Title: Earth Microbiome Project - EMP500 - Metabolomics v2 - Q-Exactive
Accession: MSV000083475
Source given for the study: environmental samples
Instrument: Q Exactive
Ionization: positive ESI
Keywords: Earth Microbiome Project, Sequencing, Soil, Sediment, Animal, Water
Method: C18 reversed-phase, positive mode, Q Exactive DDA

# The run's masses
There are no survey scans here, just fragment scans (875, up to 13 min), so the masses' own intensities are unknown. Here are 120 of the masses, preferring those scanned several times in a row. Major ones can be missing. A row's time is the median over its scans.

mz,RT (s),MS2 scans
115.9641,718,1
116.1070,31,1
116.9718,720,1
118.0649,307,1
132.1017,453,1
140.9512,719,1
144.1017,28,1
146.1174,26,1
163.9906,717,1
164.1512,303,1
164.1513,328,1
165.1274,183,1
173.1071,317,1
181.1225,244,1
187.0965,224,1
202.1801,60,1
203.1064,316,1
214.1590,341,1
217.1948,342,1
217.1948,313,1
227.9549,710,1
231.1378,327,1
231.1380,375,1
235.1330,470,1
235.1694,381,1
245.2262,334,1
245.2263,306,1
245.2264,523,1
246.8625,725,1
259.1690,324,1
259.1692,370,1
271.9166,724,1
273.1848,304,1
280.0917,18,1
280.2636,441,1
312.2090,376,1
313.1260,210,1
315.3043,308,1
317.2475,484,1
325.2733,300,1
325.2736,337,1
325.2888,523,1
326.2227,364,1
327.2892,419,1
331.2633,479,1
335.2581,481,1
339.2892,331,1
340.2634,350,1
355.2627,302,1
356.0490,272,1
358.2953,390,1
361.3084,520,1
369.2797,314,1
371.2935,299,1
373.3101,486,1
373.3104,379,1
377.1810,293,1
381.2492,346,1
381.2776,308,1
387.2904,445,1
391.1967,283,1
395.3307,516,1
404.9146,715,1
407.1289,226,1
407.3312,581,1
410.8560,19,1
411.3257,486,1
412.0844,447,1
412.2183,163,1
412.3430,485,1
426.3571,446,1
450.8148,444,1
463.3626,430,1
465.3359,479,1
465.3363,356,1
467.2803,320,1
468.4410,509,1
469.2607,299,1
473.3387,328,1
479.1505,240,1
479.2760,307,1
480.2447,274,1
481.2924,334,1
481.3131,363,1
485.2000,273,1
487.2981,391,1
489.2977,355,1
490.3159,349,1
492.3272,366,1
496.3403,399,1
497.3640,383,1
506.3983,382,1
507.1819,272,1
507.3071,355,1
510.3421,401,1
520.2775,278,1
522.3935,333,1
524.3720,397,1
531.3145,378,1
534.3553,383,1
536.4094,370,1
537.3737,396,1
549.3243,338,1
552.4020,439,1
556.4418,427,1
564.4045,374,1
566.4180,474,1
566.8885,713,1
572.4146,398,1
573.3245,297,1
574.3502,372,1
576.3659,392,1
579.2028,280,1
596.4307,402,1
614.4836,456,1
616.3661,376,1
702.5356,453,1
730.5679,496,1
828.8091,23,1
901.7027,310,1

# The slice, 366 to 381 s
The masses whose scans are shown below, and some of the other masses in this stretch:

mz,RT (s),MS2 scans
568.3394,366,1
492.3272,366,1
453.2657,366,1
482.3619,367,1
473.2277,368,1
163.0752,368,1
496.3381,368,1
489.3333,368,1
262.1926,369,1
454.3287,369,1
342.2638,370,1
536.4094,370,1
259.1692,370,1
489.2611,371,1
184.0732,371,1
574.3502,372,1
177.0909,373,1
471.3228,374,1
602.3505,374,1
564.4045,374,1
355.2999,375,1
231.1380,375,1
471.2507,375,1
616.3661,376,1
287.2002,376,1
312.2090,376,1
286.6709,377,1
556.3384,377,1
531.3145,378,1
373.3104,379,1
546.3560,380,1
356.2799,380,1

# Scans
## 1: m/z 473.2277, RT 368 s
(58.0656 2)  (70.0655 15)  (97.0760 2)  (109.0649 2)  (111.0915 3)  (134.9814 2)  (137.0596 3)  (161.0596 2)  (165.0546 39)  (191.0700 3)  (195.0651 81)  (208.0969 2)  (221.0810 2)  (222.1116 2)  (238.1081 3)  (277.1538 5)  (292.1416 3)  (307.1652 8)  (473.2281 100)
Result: The ion is C25H33N2O7+. Estimated probability 0.95.
Peak formulas, by exact mass: 70.0655 C4H8N+ | 111.0915 C6H11N2+ | 137.0596 C8H9O2+ | 165.0546 C9H9O3+ | 195.0651 C10H11O4+ | 277.1538 C15H21N2O3+ | 307.1652 C16H23N2O4+ | 473.2281 C25H33N2O7+ precursor

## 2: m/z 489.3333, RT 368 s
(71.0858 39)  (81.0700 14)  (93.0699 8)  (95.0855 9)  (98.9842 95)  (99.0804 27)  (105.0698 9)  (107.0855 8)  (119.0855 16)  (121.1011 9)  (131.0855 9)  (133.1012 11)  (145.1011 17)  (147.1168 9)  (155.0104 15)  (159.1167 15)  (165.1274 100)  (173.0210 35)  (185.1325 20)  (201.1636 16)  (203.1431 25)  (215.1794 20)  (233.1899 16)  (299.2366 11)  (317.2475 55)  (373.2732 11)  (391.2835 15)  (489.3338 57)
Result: Ion formula probably C31H46NaO3+. Another ion of the same compound would help confirm this. Estimated probability 0.86.
Peak formulas, by exact mass: 71.0858 C5H11+ | 81.0700 C6H9+ | 93.0699 C7H9+ | 95.0855 C7H11+ | 99.0804 C6H11O+ | 105.0698 C8H9+ | 107.0855 C8H11+ | 119.0855 C9H11+ | 131.0855 C10H11+ | 133.1012 C10H13+ | 145.1011 C11H13+ | 147.1168 C11H15+ | 159.1167 C12H15+ | 165.1274 C11H17O+ | 173.0210 C8H6NaO3+ | 185.1325 C14H17+ | 201.1636 C15H21+ | 203.1431 C14H19O+ | 215.1794 C16H23+ | 233.1899 C16H25O+ | 299.2366 C21H31O+ | 317.2475 C21H33O2+ | 373.2732 C24H37O3+ | 489.3338 C31H46NaO3+ precursor

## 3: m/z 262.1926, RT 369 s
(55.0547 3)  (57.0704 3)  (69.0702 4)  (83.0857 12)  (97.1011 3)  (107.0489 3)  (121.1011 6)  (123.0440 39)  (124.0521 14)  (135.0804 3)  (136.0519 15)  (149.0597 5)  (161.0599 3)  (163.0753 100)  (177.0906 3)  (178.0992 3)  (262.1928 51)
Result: By mass alone: 83.0857 C6H11+.

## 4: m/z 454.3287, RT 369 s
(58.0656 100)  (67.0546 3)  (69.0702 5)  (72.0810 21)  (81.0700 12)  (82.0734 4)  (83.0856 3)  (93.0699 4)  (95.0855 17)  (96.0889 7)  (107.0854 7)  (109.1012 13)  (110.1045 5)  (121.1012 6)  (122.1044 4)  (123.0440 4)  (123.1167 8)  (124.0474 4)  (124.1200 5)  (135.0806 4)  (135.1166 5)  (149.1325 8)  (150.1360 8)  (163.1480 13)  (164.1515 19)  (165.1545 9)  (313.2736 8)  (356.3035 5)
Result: Ion formula probably C22H49NO6P+. The call may need more than this one scan. Estimated probability 0.52.
Peak formulas, by exact mass: 58.0656 C3H8N+ | 69.0702 C5H9+ | 72.0810 C4H10N+ | 81.0700 C6H9+ | 95.0855 C7H11+ | 107.0854 C8H11+ | 109.1012 C8H13+ | 123.0440 C7H7O2+ | 123.1167 C9H15+ | 149.1325 C11H17+ | 163.1480 C12H19+ | 313.2736 C19H37O3+

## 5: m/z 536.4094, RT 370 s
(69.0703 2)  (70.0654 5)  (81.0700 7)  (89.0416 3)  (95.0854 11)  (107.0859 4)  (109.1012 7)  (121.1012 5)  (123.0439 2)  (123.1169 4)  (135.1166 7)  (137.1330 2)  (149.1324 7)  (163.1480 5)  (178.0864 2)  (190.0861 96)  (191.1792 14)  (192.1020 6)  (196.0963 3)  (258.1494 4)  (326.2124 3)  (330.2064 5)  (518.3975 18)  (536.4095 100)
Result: The ion is C35H54NO3+. Estimated probability 0.98.
Peak formulas, by exact mass: 70.0654 C4H8N+ | 81.0700 C6H9+ | 95.0854 C7H11+ | 107.0859 C8H11+ | 109.1012 C8H13+ | 149.1324 C11H17+ | 163.1480 C12H19+ | 190.0861 C11H12NO2+ | 191.1792 C14H23+ | 192.1020 C11H14NO2+ | 330.2064 C20H28NO3+ | 518.3975 C35H52NO2+ | 536.4095 C35H54NO3+ precursor

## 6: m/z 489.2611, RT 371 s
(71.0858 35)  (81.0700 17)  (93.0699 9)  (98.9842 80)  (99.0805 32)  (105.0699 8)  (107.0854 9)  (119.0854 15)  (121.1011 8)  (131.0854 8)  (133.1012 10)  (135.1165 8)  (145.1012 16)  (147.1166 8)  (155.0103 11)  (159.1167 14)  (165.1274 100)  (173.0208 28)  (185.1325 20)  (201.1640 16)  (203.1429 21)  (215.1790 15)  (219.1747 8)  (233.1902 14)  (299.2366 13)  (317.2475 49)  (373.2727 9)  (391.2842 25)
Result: Precursor loses H3PO4 to 391.2842. Formula candidates: C24H42O8P+ 0.81. Top candidate: [M+H]+ of C24H41O8P. If C24H42O8P+: assigned product ions: 391.2842 C24H39O4+, 317.2475 C21H33O2+, 299.2366 C21H31O+, 233.1902 C16H25O+, 219.1747 C15H23O+, 215.1790 C16H23+, 203.1429 C14H19O+, 201.1640 C15H21+, 185.1325 C14H17+, 173.0208 C3H10O6P+, 165.1274 C11H17O+, 159.1167 C12H15+, 155.0103 C3H8O5P+, 147.1166 C11H15+, 145.1012 C11H13+, 133.1012 C10H13+, 131.0854 C10H11+, 119.0854 C9H11+, 107.0854 C8H11+, 105.0699 C8H9+, 99.0805 C6H11O+, 98.9842 H4O4P+, 93.0699 C7H9+, 81.0700 C6H9+, 71.0858 C5H11+.

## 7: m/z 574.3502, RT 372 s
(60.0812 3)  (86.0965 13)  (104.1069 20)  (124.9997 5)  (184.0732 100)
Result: Ion formula probably C29H53NO8P+.
Peak formulas, by exact mass: 86.0965 C5H12N+ | 104.1069 C5H14NO+ | 124.9997 C2H6O4P+ | 184.0732 C5H15NO4P+

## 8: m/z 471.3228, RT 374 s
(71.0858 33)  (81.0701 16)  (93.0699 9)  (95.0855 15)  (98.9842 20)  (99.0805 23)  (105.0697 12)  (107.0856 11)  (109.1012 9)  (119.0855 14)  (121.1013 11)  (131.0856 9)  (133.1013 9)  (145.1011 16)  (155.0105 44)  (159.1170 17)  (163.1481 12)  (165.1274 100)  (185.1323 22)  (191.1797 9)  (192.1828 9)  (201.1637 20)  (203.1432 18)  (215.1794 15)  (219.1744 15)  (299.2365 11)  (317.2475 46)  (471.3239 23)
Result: Ion formula probably C31H44NaO2+. Another ion of the same compound would help confirm this. Estimated probability 0.70.
Peak formulas, by exact mass: 71.0858 C5H11+ | 81.0701 C6H9+ | 93.0699 C7H9+ | 95.0855 C7H11+ | 99.0805 C6H11O+ | 105.0697 C8H9+ | 107.0856 C8H11+ | 109.1012 C8H13+ | 119.0855 C9H11+ | 131.0856 C10H11+ | 133.1013 C10H13+ | 145.1011 C11H13+ | 159.1170 C12H15+ | 163.1481 C12H19+ | 165.1274 C11H17O+ | 185.1323 C14H17+ | 191.1797 C14H23+ | 201.1637 C15H21+ | 203.1432 C14H19O+ | 215.1794 C16H23+ | 219.1744 C15H23O+ | 299.2365 C21H31O+ | 317.2475 C21H33O2+ | 471.3239 C31H44NaO2+ precursor

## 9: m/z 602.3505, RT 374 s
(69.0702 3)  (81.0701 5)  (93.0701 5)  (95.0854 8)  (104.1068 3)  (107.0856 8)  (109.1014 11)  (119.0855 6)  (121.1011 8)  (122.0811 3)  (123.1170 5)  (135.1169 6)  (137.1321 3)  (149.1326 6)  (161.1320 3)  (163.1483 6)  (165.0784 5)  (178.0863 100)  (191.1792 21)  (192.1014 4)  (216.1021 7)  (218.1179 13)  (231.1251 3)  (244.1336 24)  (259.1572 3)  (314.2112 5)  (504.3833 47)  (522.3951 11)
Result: Precursor loses SO3 to 522.3951. Formula candidates: C34H52NO6S+ 0.76. If C34H52NO6S+: peaks explained: 522.3951 C34H52NO3+, 504.3833 C34H50NO2+, 314.2112 C20H28NO2+, 244.1336 C15H18NO2+, 218.1179 C13H16NO2+, 216.1021 C13H14NO2+, 191.1792 C14H23+, 178.0863 C10H12NO2+, 163.1483 C12H19+, 149.1326 C11H17+, 123.1170 C9H15+, 119.0855 C9H11+, 109.1014 C8H13+, 107.0856 C8H11+, 95.0854 C7H11+, 93.0701 C7H9+, 81.0701 C6H9+.

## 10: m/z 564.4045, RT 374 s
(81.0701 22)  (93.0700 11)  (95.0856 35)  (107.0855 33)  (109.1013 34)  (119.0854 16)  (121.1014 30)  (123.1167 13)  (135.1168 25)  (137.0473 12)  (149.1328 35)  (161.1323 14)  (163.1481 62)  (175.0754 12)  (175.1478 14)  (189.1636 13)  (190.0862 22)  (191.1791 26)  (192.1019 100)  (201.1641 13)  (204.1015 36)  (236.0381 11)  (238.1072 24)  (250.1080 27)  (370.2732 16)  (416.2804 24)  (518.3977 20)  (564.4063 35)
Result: Formula only (level 4): ion C36H54NO4+; adduct uncertain.
Peak formulas, by exact mass: 81.0701 C6H9+ | 93.0700 C7H9+ | 95.0856 C7H11+ | 107.0855 C8H11+ | 109.1013 C8H13+ | 119.0854 C9H11+ | 123.1167 C9H15+ | 137.0473 C7H7NO2+• | 149.1328 C11H17+ | 161.1323 C12H17+ | 163.1481 C12H19+ | 175.0754 C11H11O2+ | 175.1478 C13H19+ | 189.1636 C14H21+ | 190.0862 C11H12NO2+ | 191.1791 C14H23+ | 192.1019 C11H14NO2+ | 201.1641 C15H21+ | 204.1015 C12H14NO2+ | 238.1072 C12H16NO4+ | 250.1080 C13H16NO4+ | 370.2732 C24H36NO2+ | 416.2804 C25H38NO4+ | 518.3977 C35H52NO2+ | 564.4063 C36H54NO4+ precursor

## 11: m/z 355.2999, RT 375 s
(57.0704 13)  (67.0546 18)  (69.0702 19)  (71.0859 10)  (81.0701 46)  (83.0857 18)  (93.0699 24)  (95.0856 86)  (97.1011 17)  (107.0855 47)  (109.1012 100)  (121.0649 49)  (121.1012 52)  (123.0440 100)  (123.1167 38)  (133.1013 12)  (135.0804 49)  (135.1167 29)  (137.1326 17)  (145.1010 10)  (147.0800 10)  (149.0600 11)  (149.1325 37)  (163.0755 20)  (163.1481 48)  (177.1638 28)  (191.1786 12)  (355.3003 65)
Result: The ion is C25H39O+. Estimated probability 0.99.
Peak formulas, by exact mass: 57.0704 C4H9+ | 67.0546 C5H7+ | 69.0702 C5H9+ | 71.0859 C5H11+ | 81.0701 C6H9+ | 83.0857 C6H11+ | 93.0699 C7H9+ | 95.0856 C7H11+ | 97.1011 C7H13+ | 107.0855 C8H11+ | 109.1012 C8H13+ | 121.0649 C8H9O+ | 123.1167 C9H15+ | 133.1013 C10H13+ | 135.0804 C9H11O+ | 137.1326 C10H17+ | 145.1010 C11H13+ | 147.0800 C10H11O+ | 149.1325 C11H17+ | 163.1481 C12H19+ | 177.1638 C13H21+ | 191.1786 C14H23+ | 355.3003 C25H39O+ precursor

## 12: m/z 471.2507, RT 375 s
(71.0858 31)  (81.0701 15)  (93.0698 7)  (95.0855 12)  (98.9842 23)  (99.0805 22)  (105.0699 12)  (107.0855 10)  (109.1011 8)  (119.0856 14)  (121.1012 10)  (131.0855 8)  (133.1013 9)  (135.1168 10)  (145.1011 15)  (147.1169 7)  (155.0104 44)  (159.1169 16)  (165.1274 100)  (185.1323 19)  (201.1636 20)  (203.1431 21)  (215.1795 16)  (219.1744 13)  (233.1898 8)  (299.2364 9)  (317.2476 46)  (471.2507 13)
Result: By mass alone: 165.1274 C11H17O+, 159.1169 C12H15+, 147.1169 C11H15+, 145.1011 C11H13+, 133.1013 C10H13+, 131.0855 C10H11+, 119.0856 C9H11+, 109.1011 C8H13+, 107.0855 C8H11+, 105.0699 C8H9+, 99.0805 C6H11O+, 95.0855 C7H11+, 93.0698 C7H9+, 81.0701 C6H9+, 71.0858 C5H11+. Formula candidates: C24H40O7P+ 0.42.

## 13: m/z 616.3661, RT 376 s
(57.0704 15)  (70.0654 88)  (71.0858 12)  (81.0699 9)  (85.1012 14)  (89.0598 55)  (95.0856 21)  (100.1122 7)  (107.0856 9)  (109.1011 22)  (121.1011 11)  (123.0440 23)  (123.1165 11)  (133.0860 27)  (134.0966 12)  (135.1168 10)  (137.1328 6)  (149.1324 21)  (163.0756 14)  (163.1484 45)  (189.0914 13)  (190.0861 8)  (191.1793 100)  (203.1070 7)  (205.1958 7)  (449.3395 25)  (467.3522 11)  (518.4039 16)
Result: Ion formula probably C35H54NO6S+. Estimated probability 0.89.
Peak formulas, by exact mass: 57.0704 C4H9+ | 70.0654 C4H8N+ | 71.0858 C5H11+ | 81.0699 C6H9+ | 85.1012 C6H13+ | 95.0856 C7H11+ | 100.1122 C6H14N+ | 107.0856 C8H11+ | 109.1011 C8H13+ | 123.0440 C7H7O2+ | 123.1165 C9H15+ | 134.0966 C9H12N+ | 137.1328 C10H17+ | 149.1324 C11H17+ | 163.0756 C10H11O2+ | 163.1484 C12H19+ | 189.0914 C12H13O2+ | 190.0861 C11H12NO2+ | 191.1793 C14H23+ | 203.1070 C13H15O2+ | 205.1958 C15H25+ | 467.3522 C31H47O3+

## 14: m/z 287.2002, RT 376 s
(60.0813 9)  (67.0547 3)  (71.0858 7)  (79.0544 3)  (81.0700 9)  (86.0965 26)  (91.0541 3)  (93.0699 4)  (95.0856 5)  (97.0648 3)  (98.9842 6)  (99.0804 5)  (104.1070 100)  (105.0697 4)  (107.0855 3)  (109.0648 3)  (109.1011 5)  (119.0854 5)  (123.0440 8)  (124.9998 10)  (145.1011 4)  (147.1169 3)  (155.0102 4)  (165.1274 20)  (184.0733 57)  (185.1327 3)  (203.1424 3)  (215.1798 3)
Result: By mass alone: 165.1274 C11H17O+, 123.0440 C7H7O2+, 119.0854 C9H11+, 109.1011 C8H13+, 99.0804 C6H11O+, 95.0856 C7H11+, 86.0965 C5H12N+, 81.0700 C6H9+, 71.0858 C5H11+, 60.0813 C3H10N+.

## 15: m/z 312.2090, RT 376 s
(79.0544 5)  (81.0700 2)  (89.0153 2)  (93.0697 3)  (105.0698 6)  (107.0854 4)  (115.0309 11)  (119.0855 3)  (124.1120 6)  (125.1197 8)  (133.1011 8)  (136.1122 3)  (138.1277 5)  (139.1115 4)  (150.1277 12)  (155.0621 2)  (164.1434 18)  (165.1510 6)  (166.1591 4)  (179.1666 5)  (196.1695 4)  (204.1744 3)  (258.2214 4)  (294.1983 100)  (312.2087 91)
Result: Ion formula probably C18H31ClNO+. Estimated probability 0.60.
Peak formulas, by exact mass: 79.0544 C6H7+ | 105.0698 C8H9+ | 115.0309 C6H8Cl+ | 124.1120 C8H14N+ | 133.1011 C10H13+ | 138.1277 C9H16N+ | 150.1277 C10H16N+ | 164.1434 C11H18N+ | 166.1591 C11H20N+ | 196.1695 C12H22NO+ | 294.1983 C18H29ClN+ | 312.2087 C18H31ClNO+ precursor

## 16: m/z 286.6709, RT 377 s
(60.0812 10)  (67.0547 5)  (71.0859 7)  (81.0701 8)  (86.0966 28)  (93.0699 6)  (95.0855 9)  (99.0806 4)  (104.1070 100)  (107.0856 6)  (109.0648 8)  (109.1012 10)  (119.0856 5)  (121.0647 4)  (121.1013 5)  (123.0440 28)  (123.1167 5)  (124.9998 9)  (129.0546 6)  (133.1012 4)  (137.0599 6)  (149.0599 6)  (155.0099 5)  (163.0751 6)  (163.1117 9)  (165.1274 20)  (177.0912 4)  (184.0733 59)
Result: By mass alone: 86.0966 C5H12N+, 81.0701 C6H9+, 71.0859 C5H11+, 60.0812 C3H10N+.

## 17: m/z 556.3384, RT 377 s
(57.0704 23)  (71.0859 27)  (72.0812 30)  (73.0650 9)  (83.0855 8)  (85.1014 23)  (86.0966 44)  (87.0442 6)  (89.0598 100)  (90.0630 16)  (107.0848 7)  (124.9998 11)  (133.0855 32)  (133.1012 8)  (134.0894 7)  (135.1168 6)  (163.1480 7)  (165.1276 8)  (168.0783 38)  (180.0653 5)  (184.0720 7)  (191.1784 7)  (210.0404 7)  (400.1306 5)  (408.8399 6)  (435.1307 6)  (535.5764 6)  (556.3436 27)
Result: Ion formula probably C29H51NO7P+. The call may need more than this one scan. Estimated probability 0.58.
Peak formulas, by exact mass: 57.0704 C4H9+ | 71.0859 C5H11+ | 72.0812 C4H10N+ | 73.0650 C4H9O+ | 83.0855 C6H11+ | 85.1014 C6H13+ | 86.0966 C5H12N+ | 87.0442 C4H7O2+ | 107.0848 C8H11+ | 124.9998 C2H6O4P+ | 133.1012 C10H13+ | 163.1480 C12H19+ | 165.1276 C11H17O+ | 168.0783 C5H15NO3P+ | 180.0653 C9H10NO3+ | 191.1784 C14H23+ | 556.3436 C29H51NO7P+ precursor

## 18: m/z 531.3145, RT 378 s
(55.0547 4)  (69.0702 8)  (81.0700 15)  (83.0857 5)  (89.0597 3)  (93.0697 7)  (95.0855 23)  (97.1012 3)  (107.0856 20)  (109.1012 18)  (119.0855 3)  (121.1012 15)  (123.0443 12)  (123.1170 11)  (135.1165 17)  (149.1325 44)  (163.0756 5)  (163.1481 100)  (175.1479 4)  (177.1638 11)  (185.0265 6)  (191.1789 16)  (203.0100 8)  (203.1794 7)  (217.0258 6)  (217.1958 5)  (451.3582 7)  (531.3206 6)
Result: Ion formula probably C31H47O5S+. Estimated probability 0.78. Likely class: Prenol lipids.
Peak formulas, by exact mass: 69.0702 C5H9+ | 81.0700 C6H9+ | 83.0857 C6H11+ | 93.0697 C7H9+ | 95.0855 C7H11+ | 107.0856 C8H11+ | 109.1012 C8H13+ | 123.0443 C7H7O2+ | 123.1170 C9H15+ | 149.1325 C11H17+ | 163.0756 C10H11O2+ | 163.1481 C12H19+ | 177.1638 C13H21+ | 185.0265 C8H9O3S+ | 191.1789 C14H23+ | 203.1794 C15H23+ | 217.1958 C16H25+ | 451.3582 C31H47O2+

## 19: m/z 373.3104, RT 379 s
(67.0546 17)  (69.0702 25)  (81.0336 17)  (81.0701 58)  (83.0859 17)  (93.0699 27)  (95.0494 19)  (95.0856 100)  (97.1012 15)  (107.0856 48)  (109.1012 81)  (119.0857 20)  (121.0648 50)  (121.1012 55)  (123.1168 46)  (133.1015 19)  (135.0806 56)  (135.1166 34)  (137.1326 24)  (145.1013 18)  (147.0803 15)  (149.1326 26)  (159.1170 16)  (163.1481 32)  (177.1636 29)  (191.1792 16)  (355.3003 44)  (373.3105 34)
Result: Precursor loses H2O to 355.3003. By mass alone: 163.1481 C12H19+, 159.1170 C12H15+, 149.1326 C11H17+, 145.1013 C11H13+, 137.1326 C10H17+, 135.0806 C9H11O+, 133.1015 C10H13+, 123.1168 C9H15+, 121.0648 C8H9O+, 119.0857 C9H11+, 109.1012 C8H13+, 107.0856 C8H11+, 97.1012 C7H13+, 95.0856 C7H11+, 95.0494 C6H7O+, 93.0699 C7H9+, 83.0859 C6H11+, 81.0701 C6H9+, 81.0336 C5H5O+, 69.0702 C5H9+, 67.0546 C5H7+.

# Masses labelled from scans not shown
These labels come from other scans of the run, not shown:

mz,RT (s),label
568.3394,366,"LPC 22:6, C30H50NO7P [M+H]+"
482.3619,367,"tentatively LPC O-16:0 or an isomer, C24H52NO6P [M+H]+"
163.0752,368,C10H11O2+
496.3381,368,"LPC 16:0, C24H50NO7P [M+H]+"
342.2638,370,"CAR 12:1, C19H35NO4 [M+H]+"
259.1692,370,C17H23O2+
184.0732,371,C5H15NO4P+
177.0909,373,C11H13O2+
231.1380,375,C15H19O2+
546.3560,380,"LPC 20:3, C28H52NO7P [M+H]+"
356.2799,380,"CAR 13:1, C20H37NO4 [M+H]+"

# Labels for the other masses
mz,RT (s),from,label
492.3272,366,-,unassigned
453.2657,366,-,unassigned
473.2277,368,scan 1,C25H33N2O7+
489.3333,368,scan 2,tentatively C31H46NaO3+
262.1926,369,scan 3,unassigned
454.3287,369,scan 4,tentatively C22H49NO6P+
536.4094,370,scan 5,C35H54NO3+
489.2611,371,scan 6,unassigned
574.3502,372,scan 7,tentatively C29H53NO8P+
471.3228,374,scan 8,tentatively C31H44NaO2+
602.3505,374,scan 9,unassigned
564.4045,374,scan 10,C36H54NO4+
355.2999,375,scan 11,C25H39O+
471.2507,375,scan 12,unassigned
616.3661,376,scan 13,tentatively C35H54NO6S+
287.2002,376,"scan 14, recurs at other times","unassigned (perhaps background, or a peak's tail)"
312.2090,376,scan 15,tentatively C18H31ClNO+
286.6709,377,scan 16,unassigned
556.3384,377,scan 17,tentatively C29H51NO7P+
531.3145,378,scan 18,tentatively C31H47O5S+
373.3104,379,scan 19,unassigned